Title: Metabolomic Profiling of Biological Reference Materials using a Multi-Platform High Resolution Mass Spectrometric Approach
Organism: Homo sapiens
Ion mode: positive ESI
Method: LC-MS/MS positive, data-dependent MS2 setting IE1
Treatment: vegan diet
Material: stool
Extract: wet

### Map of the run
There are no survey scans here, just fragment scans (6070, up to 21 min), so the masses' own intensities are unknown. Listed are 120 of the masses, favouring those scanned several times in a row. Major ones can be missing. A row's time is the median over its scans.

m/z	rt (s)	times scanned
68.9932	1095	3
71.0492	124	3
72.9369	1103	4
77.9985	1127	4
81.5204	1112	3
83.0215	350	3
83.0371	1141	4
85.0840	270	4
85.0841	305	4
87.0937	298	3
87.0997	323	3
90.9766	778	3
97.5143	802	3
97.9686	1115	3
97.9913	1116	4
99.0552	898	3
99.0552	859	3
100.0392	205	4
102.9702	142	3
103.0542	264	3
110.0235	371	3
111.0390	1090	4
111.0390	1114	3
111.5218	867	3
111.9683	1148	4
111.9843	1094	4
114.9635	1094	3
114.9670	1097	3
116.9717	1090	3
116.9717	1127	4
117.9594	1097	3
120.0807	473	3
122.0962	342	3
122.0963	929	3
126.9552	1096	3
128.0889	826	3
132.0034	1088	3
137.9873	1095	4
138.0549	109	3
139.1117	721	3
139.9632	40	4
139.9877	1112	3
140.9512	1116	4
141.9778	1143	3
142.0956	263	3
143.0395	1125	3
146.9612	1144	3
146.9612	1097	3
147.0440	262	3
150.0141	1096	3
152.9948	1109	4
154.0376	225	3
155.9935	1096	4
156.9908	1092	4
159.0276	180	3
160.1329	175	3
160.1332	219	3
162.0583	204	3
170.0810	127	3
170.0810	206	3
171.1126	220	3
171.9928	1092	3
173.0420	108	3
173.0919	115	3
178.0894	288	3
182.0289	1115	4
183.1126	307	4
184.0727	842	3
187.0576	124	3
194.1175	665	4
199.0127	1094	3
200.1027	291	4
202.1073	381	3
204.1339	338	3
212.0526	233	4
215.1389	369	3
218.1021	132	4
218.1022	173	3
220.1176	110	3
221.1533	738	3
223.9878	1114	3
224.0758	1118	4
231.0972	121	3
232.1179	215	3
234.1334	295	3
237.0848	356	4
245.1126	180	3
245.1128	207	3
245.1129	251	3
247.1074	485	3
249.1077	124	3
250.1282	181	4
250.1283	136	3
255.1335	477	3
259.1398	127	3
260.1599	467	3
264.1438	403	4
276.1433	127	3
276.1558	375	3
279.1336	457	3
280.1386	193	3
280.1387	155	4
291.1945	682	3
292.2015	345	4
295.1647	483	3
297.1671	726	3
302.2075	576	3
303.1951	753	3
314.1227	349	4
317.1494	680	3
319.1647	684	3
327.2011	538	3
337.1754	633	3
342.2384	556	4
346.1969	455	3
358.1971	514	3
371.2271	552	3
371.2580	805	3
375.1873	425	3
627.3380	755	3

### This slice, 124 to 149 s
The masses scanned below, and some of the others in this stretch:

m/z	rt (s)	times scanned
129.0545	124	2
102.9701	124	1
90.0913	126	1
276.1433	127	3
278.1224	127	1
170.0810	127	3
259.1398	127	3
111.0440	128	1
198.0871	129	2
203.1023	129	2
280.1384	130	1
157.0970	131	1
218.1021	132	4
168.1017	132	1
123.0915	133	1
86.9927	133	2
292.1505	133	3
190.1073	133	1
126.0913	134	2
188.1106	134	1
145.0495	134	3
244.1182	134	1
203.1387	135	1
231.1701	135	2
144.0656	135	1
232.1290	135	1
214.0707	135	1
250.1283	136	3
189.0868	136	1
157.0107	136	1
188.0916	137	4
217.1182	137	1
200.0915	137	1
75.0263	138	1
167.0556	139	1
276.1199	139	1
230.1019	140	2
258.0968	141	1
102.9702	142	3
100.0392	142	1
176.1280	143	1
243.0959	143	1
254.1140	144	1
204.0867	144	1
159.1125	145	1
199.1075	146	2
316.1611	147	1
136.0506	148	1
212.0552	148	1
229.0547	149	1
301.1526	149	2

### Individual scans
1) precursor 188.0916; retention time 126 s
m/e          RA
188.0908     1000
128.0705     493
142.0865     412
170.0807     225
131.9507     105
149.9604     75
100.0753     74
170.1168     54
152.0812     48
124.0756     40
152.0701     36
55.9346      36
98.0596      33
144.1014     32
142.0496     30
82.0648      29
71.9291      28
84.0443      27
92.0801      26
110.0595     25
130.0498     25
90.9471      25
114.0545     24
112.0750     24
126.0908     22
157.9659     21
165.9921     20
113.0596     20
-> Likely formula C8H13NO4 ([M+H]+, ion C8H14NO4+).
Peak formulas, by exact mass:
m/z 188.0908 C8H14NO4+ precursor
m/z 170.0807 C8H12NO3+ (loss of H2O)
m/z 152.0701 C8H10NO2+ (loss of 2 H2O)
m/z 144.1014 C7H14NO2+ (loss of CO2)
m/z 142.0865 C7H12NO2+ (loss of CH2O2)
m/z 142.0496 C6H8NO3+ (loss of C2H6O)
m/z 130.0498 C5H8NO3+ (loss of C3H6O)
m/z 128.0705 C6H10NO2+ (loss of C2H4O2)
m/z 126.0908 C7H12NO+ (loss of CH2O3)
m/z 124.0756 C7H10NO+ (loss of CH2O2 + H2O)
m/z 114.0545 C5H8NO2+ (loss of C3H6O2)
m/z 113.0596 C6H9O2+ (loss of C2H5NO2)
m/z 112.0750 C6H10NO+ (loss of C2H4O3)
m/z 110.0595 C6H8NO+ (loss of C2H6O3)
m/z 100.0753 C5H10NO+ (loss of C3H4O3)
m/z 98.0596 C5H8NO+ (loss of C3H6O3)
m/z 84.0443 C4H6NO+
m/z 82.0648 C5H8N+

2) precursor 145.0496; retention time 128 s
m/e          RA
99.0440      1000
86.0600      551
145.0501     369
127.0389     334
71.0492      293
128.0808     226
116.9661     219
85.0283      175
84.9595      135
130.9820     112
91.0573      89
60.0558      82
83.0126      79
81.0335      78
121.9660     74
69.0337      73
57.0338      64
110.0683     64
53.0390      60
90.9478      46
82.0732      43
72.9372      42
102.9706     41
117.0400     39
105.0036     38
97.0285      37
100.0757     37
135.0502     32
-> Composition C6H9O4+; not identified further.
Peak formulas, by exact mass:
m/z 145.0501 C6H9O4+ precursor
m/z 127.0389 C6H7O3+ (loss of H2O)
m/z 99.0440 C5H7O2+ (loss of CH2O2)
m/z 85.0283 C4H5O2+ (loss of C2H4O2)
m/z 83.0126 C4H3O2+ (loss of C2H6O2)
m/z 81.0335 C5H5O+ (loss of CH2O2 + H2O)
m/z 71.0492 C4H7O+ (loss of C2H2O3)
m/z 69.0337 C4H5O+ (loss of C2H4O3)
m/z 57.0338 C3H5O+ (loss of C3H4O3)
m/z 53.0390 C4H5+ (loss of C2H4O4)

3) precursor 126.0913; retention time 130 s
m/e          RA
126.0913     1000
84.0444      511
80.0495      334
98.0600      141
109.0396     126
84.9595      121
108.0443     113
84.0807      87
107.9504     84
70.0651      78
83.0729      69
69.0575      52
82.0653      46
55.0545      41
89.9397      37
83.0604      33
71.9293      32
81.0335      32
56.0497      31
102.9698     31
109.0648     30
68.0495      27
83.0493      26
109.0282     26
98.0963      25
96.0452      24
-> Composition C7H12NO+; not identified further.
Peak formulas, by exact mass:
m/z 126.0913 C7H12NO+ precursor
m/z 109.0648 C7H9O+ (loss of NH3)
m/z 98.0963 C6H12N+ (loss of CO)
m/z 98.0600 C5H8NO+ (loss of C2H4)
m/z 96.0452 C5H6NO+ (loss of C2H6)
m/z 84.0807 C5H10N+ (loss of C2H2O)
m/z 84.0444 C4H6NO+ (loss of C3H6)
m/z 83.0493 C5H7O+ (loss of C2H5N)
m/z 82.0653 C5H8N+ (loss of C2H4O)
m/z 81.0335 C5H5O+ (loss of C2H7N)
m/z 80.0495 C5H6N+ (loss of C2H6O)
m/z 70.0651 C4H8N+ (loss of C3H4O)
m/z 68.0495 C4H6N+ (loss of C3H6O)
m/z 56.0497 C3H6N+ (loss of C4H6O)
m/z 55.0545 C4H7+ (loss of C3H5NO)

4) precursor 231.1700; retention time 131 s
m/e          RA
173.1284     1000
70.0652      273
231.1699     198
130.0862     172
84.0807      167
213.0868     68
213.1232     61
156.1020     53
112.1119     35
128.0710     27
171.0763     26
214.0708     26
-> Likely formula C11H22N2O3 ([M+H]+, ion C11H23N2O3+). Class: Carboxylic acids and derivatives.
Possible structures for C11H22N2O3 [M+H]+ (probability):
CC(=O)CC(C)NCCCCC(N)C(=O)O (0.21)
CC(=O)CC(C)NC(CCCCN)C(=O)O (0.20)
other (0.59)
Peak formulas, by exact mass:
m/z 231.1699 C11H23N2O3+ precursor
m/z 173.1284 C8H17N2O2+ (loss of C3H6O)
m/z 156.1020 C8H14NO2+ (loss of C3H9NO)
m/z 130.0862 C6H12NO2+
m/z 84.0807 C5H10N+
m/z 70.0652 C4H8N+

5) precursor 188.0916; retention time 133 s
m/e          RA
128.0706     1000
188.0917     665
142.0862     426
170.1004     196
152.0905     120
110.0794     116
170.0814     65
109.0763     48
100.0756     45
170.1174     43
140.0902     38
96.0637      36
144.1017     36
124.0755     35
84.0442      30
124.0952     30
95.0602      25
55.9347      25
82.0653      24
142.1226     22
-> Likely formula C8H13NO4 ([M+H]+, ion C8H14NO4+). Class: Carboxylic acids and derivatives.
Possible structures for C8H13NO4 [M+H]+ (probability):
1-(2-carboxyethyl)pyrrolidine-2-carboxylic acid, O=C(O)CCN1CCCC1C(=O)O (0.30)
other (0.70)
Peak formulas, by exact mass:
m/z 188.0917 C8H14NO4+ precursor
m/z 170.0814 C8H12NO3+ (loss of H2O)
m/z 142.0862 C7H12NO2+ (loss of CH2O2)
m/z 128.0706 C6H10NO2+ (loss of C2H4O2)
m/z 100.0756 C5H10NO+ (loss of C3H4O3)

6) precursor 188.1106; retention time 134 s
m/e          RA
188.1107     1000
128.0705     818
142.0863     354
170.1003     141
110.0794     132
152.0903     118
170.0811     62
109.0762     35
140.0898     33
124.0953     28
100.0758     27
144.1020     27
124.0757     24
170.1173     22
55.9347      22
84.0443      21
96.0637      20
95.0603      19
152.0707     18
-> Precursor loses H2O to 170.1003, 2 H2O to 152.0903. No formula scored well. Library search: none.

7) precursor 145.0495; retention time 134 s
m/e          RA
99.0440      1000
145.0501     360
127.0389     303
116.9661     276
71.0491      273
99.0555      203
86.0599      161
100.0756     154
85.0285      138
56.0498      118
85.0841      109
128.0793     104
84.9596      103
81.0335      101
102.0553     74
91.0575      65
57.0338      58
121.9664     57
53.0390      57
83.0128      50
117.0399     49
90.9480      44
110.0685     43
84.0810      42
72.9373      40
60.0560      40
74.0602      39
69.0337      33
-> Composition C6H9O4+; not identified further.
Peak formulas, by exact mass:
m/z 145.0501 C6H9O4+ precursor
m/z 127.0389 C6H7O3+ (loss of H2O)
m/z 99.0440 C5H7O2+ (loss of CH2O2)
m/z 85.0285 C4H5O2+ (loss of C2H4O2)
m/z 83.0128 C4H3O2+ (loss of C2H6O2)
m/z 81.0335 C5H5O+ (loss of CH2O2 + H2O)
m/z 71.0491 C4H7O+ (loss of C2H2O3)
m/z 57.0338 C3H5O+ (loss of C3H4O3)
m/z 53.0390 C4H5+ (loss of C2H4O4)

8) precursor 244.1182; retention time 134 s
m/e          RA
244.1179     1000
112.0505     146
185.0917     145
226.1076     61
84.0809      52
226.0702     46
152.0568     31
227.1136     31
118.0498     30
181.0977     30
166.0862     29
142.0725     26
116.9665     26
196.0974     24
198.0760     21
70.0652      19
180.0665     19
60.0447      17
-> Precursor loses H2O to 226.1076, C2H6O to 198.0760. By mass alone: 118.0498 C4H8NO3+, 112.0505 C4H6N3O+, 84.0809 C5H10N+, 70.0652 C4H8N+, 60.0447 C2H6NO+. No formula scored well. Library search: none.

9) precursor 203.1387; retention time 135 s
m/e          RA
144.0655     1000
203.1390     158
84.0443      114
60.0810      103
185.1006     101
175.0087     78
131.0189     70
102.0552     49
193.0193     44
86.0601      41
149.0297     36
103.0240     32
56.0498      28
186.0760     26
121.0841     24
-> Likely formula C9H19N2O3 ([M]+, ion C9H19N2O3+).
Peak formulas, by exact mass:
m/z 203.1390 C9H19N2O3+ precursor
m/z 144.0655 C6H10NO3+ (loss of C3H9N)
m/z 102.0552 C4H8NO2+
m/z 86.0601 C4H8NO+
m/z 84.0443 C4H6NO+
m/z 60.0810 C3H10N+

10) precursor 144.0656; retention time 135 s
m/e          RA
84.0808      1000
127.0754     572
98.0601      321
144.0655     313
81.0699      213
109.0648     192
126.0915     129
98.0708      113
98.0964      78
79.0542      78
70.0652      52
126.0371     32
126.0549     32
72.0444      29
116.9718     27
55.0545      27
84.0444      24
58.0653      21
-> Composition C6H10NO3+; not identified further.
Peak formulas, by exact mass:
m/z 144.0655 C6H10NO3+ precursor
m/z 98.0601 C5H8NO+ (loss of CH2O2)
m/z 70.0652 C4H8N+ (loss of C2H2O3)

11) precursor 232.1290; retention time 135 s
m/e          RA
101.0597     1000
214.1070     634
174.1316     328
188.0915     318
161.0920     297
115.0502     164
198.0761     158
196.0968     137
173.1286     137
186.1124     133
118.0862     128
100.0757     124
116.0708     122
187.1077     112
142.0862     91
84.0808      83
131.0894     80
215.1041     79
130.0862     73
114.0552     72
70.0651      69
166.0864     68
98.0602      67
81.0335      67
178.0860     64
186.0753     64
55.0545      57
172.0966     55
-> Likely formula C9H17N3O4 ([M+H]+, ion C9H18N3O4+).
Peak formulas, by exact mass:
m/z 188.0915 C8H14NO4+ (loss of CH4N2)
m/z 187.1077 C8H15N2O3+ (loss of CH3NO)
m/z 186.0753 C8H12NO4+ (loss of CH6N2)
m/z 173.1286 C8H17N2O2+ (loss of CHNO2)
m/z 172.0966 C8H14NO3+ (loss of CH4N2O)
m/z 161.0920 C6H13N2O3+ (loss of C3H5NO)
m/z 142.0862 C7H12NO2+ (loss of C2H6N2O2)
m/z 130.0862 C6H12NO2+
m/z 118.0862 C5H12NO2+
m/z 116.0708 C5H10NO2+
m/z 115.0502 C4H7N2O2+
m/z 114.0552 C5H8NO2+
m/z 101.0597 C5H9O2+
m/z 100.0757 C5H10NO+
m/z 98.0602 C5H8NO+
m/z 84.0808 C5H10N+
m/z 81.0335 C5H5O+
m/z 70.0651 C4H8N+
m/z 55.0545 C4H7+

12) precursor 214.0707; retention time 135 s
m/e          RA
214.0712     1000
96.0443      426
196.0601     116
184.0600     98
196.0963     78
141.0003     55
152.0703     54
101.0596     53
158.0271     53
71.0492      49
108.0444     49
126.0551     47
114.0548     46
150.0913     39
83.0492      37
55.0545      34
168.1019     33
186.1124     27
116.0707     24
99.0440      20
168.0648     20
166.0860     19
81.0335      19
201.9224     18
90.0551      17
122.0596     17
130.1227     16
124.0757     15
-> Composition C9H12NO5+; not identified further.
Peak formulas, by exact mass:
m/z 214.0712 C9H12NO5+ precursor
m/z 196.0601 C9H10NO4+ (loss of H2O)
m/z 184.0600 C8H10NO4+ (loss of CH2O)
m/z 168.0648 C8H10NO3+ (loss of CH2O2)
m/z 152.0703 C8H10NO2+ (loss of CH2O3)
m/z 126.0551 C6H8NO2+ (loss of C3H4O3)
m/z 116.0707 C5H10NO2+ (loss of C4H2O3)
m/z 114.0548 C5H8NO2+
m/z 108.0444 C6H6NO+
m/z 101.0596 C5H9O2+
m/z 99.0440 C5H7O2+
m/z 96.0443 C5H6NO+
m/z 90.0551 C3H8NO2+
m/z 83.0492 C5H7O+
m/z 81.0335 C5H5O+
m/z 71.0492 C4H7O+
m/z 55.0545 C4H7+

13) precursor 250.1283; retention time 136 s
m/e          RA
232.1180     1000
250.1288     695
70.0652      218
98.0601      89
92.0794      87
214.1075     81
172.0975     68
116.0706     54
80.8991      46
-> Likely formula C10H19NO6 ([M+H]+, ion C10H20NO6+).
Possible structures for C10H19NO6 [M+H]+ (probability):
O=C(O)C1CCCN1CC(O)C(O)C(O)CO (0.11)
O=C(OCC(O)C(O)C(O)CO)C1CCCN1 (in silico) (0.08)
1-deoxy-1-(4-morpholinyl)-alpha-d-fructopyranose, OC1COC(O)(CN2CCOCC2)C(O)C1O (0.05)
6-(hydroxymethyl)-2-pyrrolidin-1-yloxane-2,3,4,5-tetrol, OCC1OC(O)(N2CCCC2)C(O)C(O)C1O (0.04)
CC(=O)C=CNCC(O)C(O)C(O)C(O)CO (0.03)
other (0.69)
Peak formulas, by exact mass:
m/z 250.1288 C10H20NO6+ precursor
m/z 232.1180 C10H18NO5+ (loss of H2O)
m/z 214.1075 C10H16NO4+ (loss of 2 H2O)
m/z 172.0975 C8H14NO3+ (loss of C2H6O3)
m/z 116.0706 C5H10NO2+
m/z 98.0601 C5H8NO+
m/z 70.0652 C4H8N+

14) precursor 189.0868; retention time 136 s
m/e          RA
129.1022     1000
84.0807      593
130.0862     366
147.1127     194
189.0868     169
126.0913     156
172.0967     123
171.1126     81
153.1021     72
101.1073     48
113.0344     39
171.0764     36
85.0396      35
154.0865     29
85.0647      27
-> Composition C7H13N2O4+; not identified further.
Peak formulas, by exact mass:
m/z 189.0868 C7H13N2O4+ precursor
m/z 130.0862 C6H12NO2+ (loss of CHNO2)
m/z 101.1073 C5H13N2+ (loss of C2O4)
m/z 84.0807 C5H10N+

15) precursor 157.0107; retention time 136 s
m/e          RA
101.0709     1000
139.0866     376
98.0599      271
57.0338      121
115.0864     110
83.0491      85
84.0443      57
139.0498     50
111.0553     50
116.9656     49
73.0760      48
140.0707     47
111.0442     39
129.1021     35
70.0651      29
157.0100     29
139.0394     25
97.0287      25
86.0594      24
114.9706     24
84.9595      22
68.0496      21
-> Tentative composition C4H6NaO5+. This ion alone may not settle the call.

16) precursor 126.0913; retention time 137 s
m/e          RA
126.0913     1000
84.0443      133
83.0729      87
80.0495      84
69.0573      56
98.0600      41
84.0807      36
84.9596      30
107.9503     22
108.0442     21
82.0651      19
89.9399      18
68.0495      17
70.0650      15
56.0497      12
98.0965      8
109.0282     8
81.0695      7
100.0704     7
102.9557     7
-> Composition C7H12NO+; not identified further.
Peak formulas, by exact mass:
m/z 126.0913 C7H12NO+ precursor
m/z 98.0965 C6H12N+ (loss of CO)
m/z 98.0600 C5H8NO+ (loss of C2H4)
m/z 84.0807 C5H10N+ (loss of C2H2O)
m/z 84.0443 C4H6NO+ (loss of C3H6)
m/z 82.0651 C5H8N+ (loss of C2H4O)
m/z 81.0695 C6H9+ (loss of CH3NO)
m/z 80.0495 C5H6N+ (loss of C2H6O)
m/z 70.0650 C4H8N+ (loss of C3H4O)
m/z 68.0495 C4H6N+ (loss of C3H6O)
m/z 56.0497 C3H6N+ (loss of C4H6O)

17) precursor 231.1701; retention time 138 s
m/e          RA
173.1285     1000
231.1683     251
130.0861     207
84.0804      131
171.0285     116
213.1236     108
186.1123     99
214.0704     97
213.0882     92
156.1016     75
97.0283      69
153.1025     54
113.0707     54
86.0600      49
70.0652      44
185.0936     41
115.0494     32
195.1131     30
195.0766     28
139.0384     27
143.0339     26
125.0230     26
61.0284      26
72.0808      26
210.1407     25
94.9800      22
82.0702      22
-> Likely formula C11H22N2O3 ([M+H]+, ion C11H23N2O3+). Class: Carboxylic acids and derivatives.
Possible structures for C11H22N2O3 [M+H]+ (probability):
CC(=O)CC(C)NCCCCC(N)C(=O)O (0.21)
CC(=O)CC(C)NC(CCCCN)C(=O)O (0.20)
other (0.59)
Peak formulas, by exact mass:
m/z 231.1683 C11H23N2O3+ precursor
m/z 186.1123 C9H16NO3+ (loss of C2H7N)
m/z 173.1285 C8H17N2O2+ (loss of C3H6O)
m/z 156.1016 C8H14NO2+ (loss of C3H9NO)
m/z 153.1025 C8H13N2O+
m/z 130.0861 C6H12NO2+
m/z 113.0707 C5H9N2O+
m/z 97.0283 C5H5O2+
m/z 86.0600 C4H8NO+
m/z 84.0804 C5H10N+
m/z 70.0652 C4H8N+

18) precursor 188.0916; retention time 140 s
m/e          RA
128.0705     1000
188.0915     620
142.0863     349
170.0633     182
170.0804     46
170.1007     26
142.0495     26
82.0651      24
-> Likely formula C8H13NO4 ([M+H]+, ion C8H14NO4+). Class: Carboxylic acids and derivatives.
Possible structures for C8H13NO4 [M+H]+ (probability):
1-(2-carboxyethyl)pyrrolidine-2-carboxylic acid, O=C(O)CCN1CCCC1C(=O)O (0.31)
other (0.69)
Peak formulas, by exact mass:
m/z 188.0915 C8H14NO4+ precursor
m/z 170.0804 C8H12NO3+ (loss of H2O)
m/z 142.0863 C7H12NO2+ (loss of CH2O2)
m/z 128.0705 C6H10NO2+ (loss of C2H4O2)

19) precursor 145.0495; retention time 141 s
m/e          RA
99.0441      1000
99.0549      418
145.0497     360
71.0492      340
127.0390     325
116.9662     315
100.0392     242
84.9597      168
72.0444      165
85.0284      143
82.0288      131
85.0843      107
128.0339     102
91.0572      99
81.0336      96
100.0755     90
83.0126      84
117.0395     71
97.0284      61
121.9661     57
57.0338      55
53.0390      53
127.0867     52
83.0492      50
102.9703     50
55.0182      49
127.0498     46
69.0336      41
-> Composition C6H9O4+; not identified further.
Peak formulas, by exact mass:
m/z 145.0497 C6H9O4+ precursor
m/z 127.0390 C6H7O3+ (loss of H2O)
m/z 99.0441 C5H7O2+ (loss of CH2O2)
m/z 97.0284 C5H5O2+ (loss of CH4O2)
m/z 85.0284 C4H5O2+ (loss of C2H4O2)
m/z 83.0492 C5H7O+ (loss of CH2O3)
m/z 83.0126 C4H3O2+ (loss of C2H6O2)
m/z 81.0336 C5H5O+ (loss of CH2O2 + H2O)
m/z 71.0492 C4H7O+ (loss of C2H2O3)
m/z 69.0336 C4H5O+ (loss of C2H4O3)
m/z 57.0338 C3H5O+ (loss of C3H4O3)
m/z 55.0182 C3H3O+ (loss of C3H6O3)
m/z 53.0390 C4H5+ (loss of C2H4O4)

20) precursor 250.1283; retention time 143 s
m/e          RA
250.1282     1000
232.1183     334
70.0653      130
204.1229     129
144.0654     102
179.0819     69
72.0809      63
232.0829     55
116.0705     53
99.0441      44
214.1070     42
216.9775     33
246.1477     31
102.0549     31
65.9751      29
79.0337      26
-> Likely formula C10H19NO6 ([M+H]+, ion C10H20NO6+).
Possible structures for C10H19NO6 [M+H]+ (probability):
CCCC(=O)NC1C(O)OC(CO)C(O)C1O (0.18)
other (0.82)
Peak formulas, by exact mass:
m/z 250.1282 C10H20NO6+ precursor
m/z 232.1183 C10H18NO5+ (loss of H2O)
m/z 214.1070 C10H16NO4+ (loss of 2 H2O)
m/z 204.1229 C9H18NO4+ (loss of CH2O2)
m/z 144.0654 C6H10NO3+
m/z 116.0705 C5H10NO2+
m/z 102.0549 C4H8NO2+
m/z 99.0441 C5H7O2+
m/z 72.0809 C4H10N+
m/z 70.0653 C4H8N+

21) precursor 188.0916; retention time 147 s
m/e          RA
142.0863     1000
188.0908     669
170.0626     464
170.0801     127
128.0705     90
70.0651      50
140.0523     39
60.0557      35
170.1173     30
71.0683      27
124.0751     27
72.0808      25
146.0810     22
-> Likely formula C8H13NO4 ([M+H]+, ion C8H14NO4+). Class: Carboxylic acids and derivatives.
Peak formulas, by exact mass:
m/z 188.0908 C8H14NO4+ precursor
m/z 142.0863 C7H12NO2+ (loss of CH2O2)
m/z 128.0705 C6H10NO2+ (loss of C2H4O2)
m/z 70.0651 C4H8N+

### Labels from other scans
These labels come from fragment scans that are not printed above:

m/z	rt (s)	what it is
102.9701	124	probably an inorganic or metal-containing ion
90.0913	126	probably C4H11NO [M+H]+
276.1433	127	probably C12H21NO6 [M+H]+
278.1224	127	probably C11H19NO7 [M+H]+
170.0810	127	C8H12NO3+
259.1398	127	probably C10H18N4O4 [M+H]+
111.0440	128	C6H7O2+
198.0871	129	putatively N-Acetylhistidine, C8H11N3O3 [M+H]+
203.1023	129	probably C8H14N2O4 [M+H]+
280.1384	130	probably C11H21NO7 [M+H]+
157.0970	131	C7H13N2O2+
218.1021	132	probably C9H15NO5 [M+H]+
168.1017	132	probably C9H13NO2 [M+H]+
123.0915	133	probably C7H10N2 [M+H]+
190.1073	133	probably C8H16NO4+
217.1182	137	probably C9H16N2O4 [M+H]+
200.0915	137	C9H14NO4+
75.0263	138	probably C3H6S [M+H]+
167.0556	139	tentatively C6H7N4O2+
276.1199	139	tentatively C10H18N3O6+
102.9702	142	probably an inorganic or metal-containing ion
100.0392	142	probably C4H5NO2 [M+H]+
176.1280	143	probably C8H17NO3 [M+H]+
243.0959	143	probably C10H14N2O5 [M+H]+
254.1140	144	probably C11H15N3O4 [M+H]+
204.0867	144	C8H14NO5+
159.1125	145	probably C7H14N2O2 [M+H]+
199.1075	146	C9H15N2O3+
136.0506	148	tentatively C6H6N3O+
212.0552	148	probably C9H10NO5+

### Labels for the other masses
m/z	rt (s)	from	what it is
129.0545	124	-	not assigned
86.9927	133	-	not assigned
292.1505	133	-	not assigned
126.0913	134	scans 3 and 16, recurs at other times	C7H12NO+ (perhaps background, or a peak's tail)
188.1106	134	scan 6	not assigned
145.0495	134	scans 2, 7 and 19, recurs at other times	C6H9O4+ (perhaps background, or a peak's tail)
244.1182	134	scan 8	not assigned
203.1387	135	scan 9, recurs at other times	probably C9H19N2O3 [M]+ (perhaps background, or a peak's tail)
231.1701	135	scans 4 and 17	probably C11H22N2O3 [M+H]+
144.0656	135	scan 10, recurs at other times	C6H10NO3+ (perhaps background, or a peak's tail)
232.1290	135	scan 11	probably C9H17N3O4 [M+H]+
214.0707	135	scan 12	C9H12NO5+
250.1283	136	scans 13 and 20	probably C10H19NO6 [M+H]+
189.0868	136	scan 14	C7H13N2O4+
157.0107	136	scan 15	tentatively C4H6NaO5+
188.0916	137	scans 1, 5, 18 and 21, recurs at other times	probably C8H13NO4 [M+H]+ (perhaps background, or a peak's tail)
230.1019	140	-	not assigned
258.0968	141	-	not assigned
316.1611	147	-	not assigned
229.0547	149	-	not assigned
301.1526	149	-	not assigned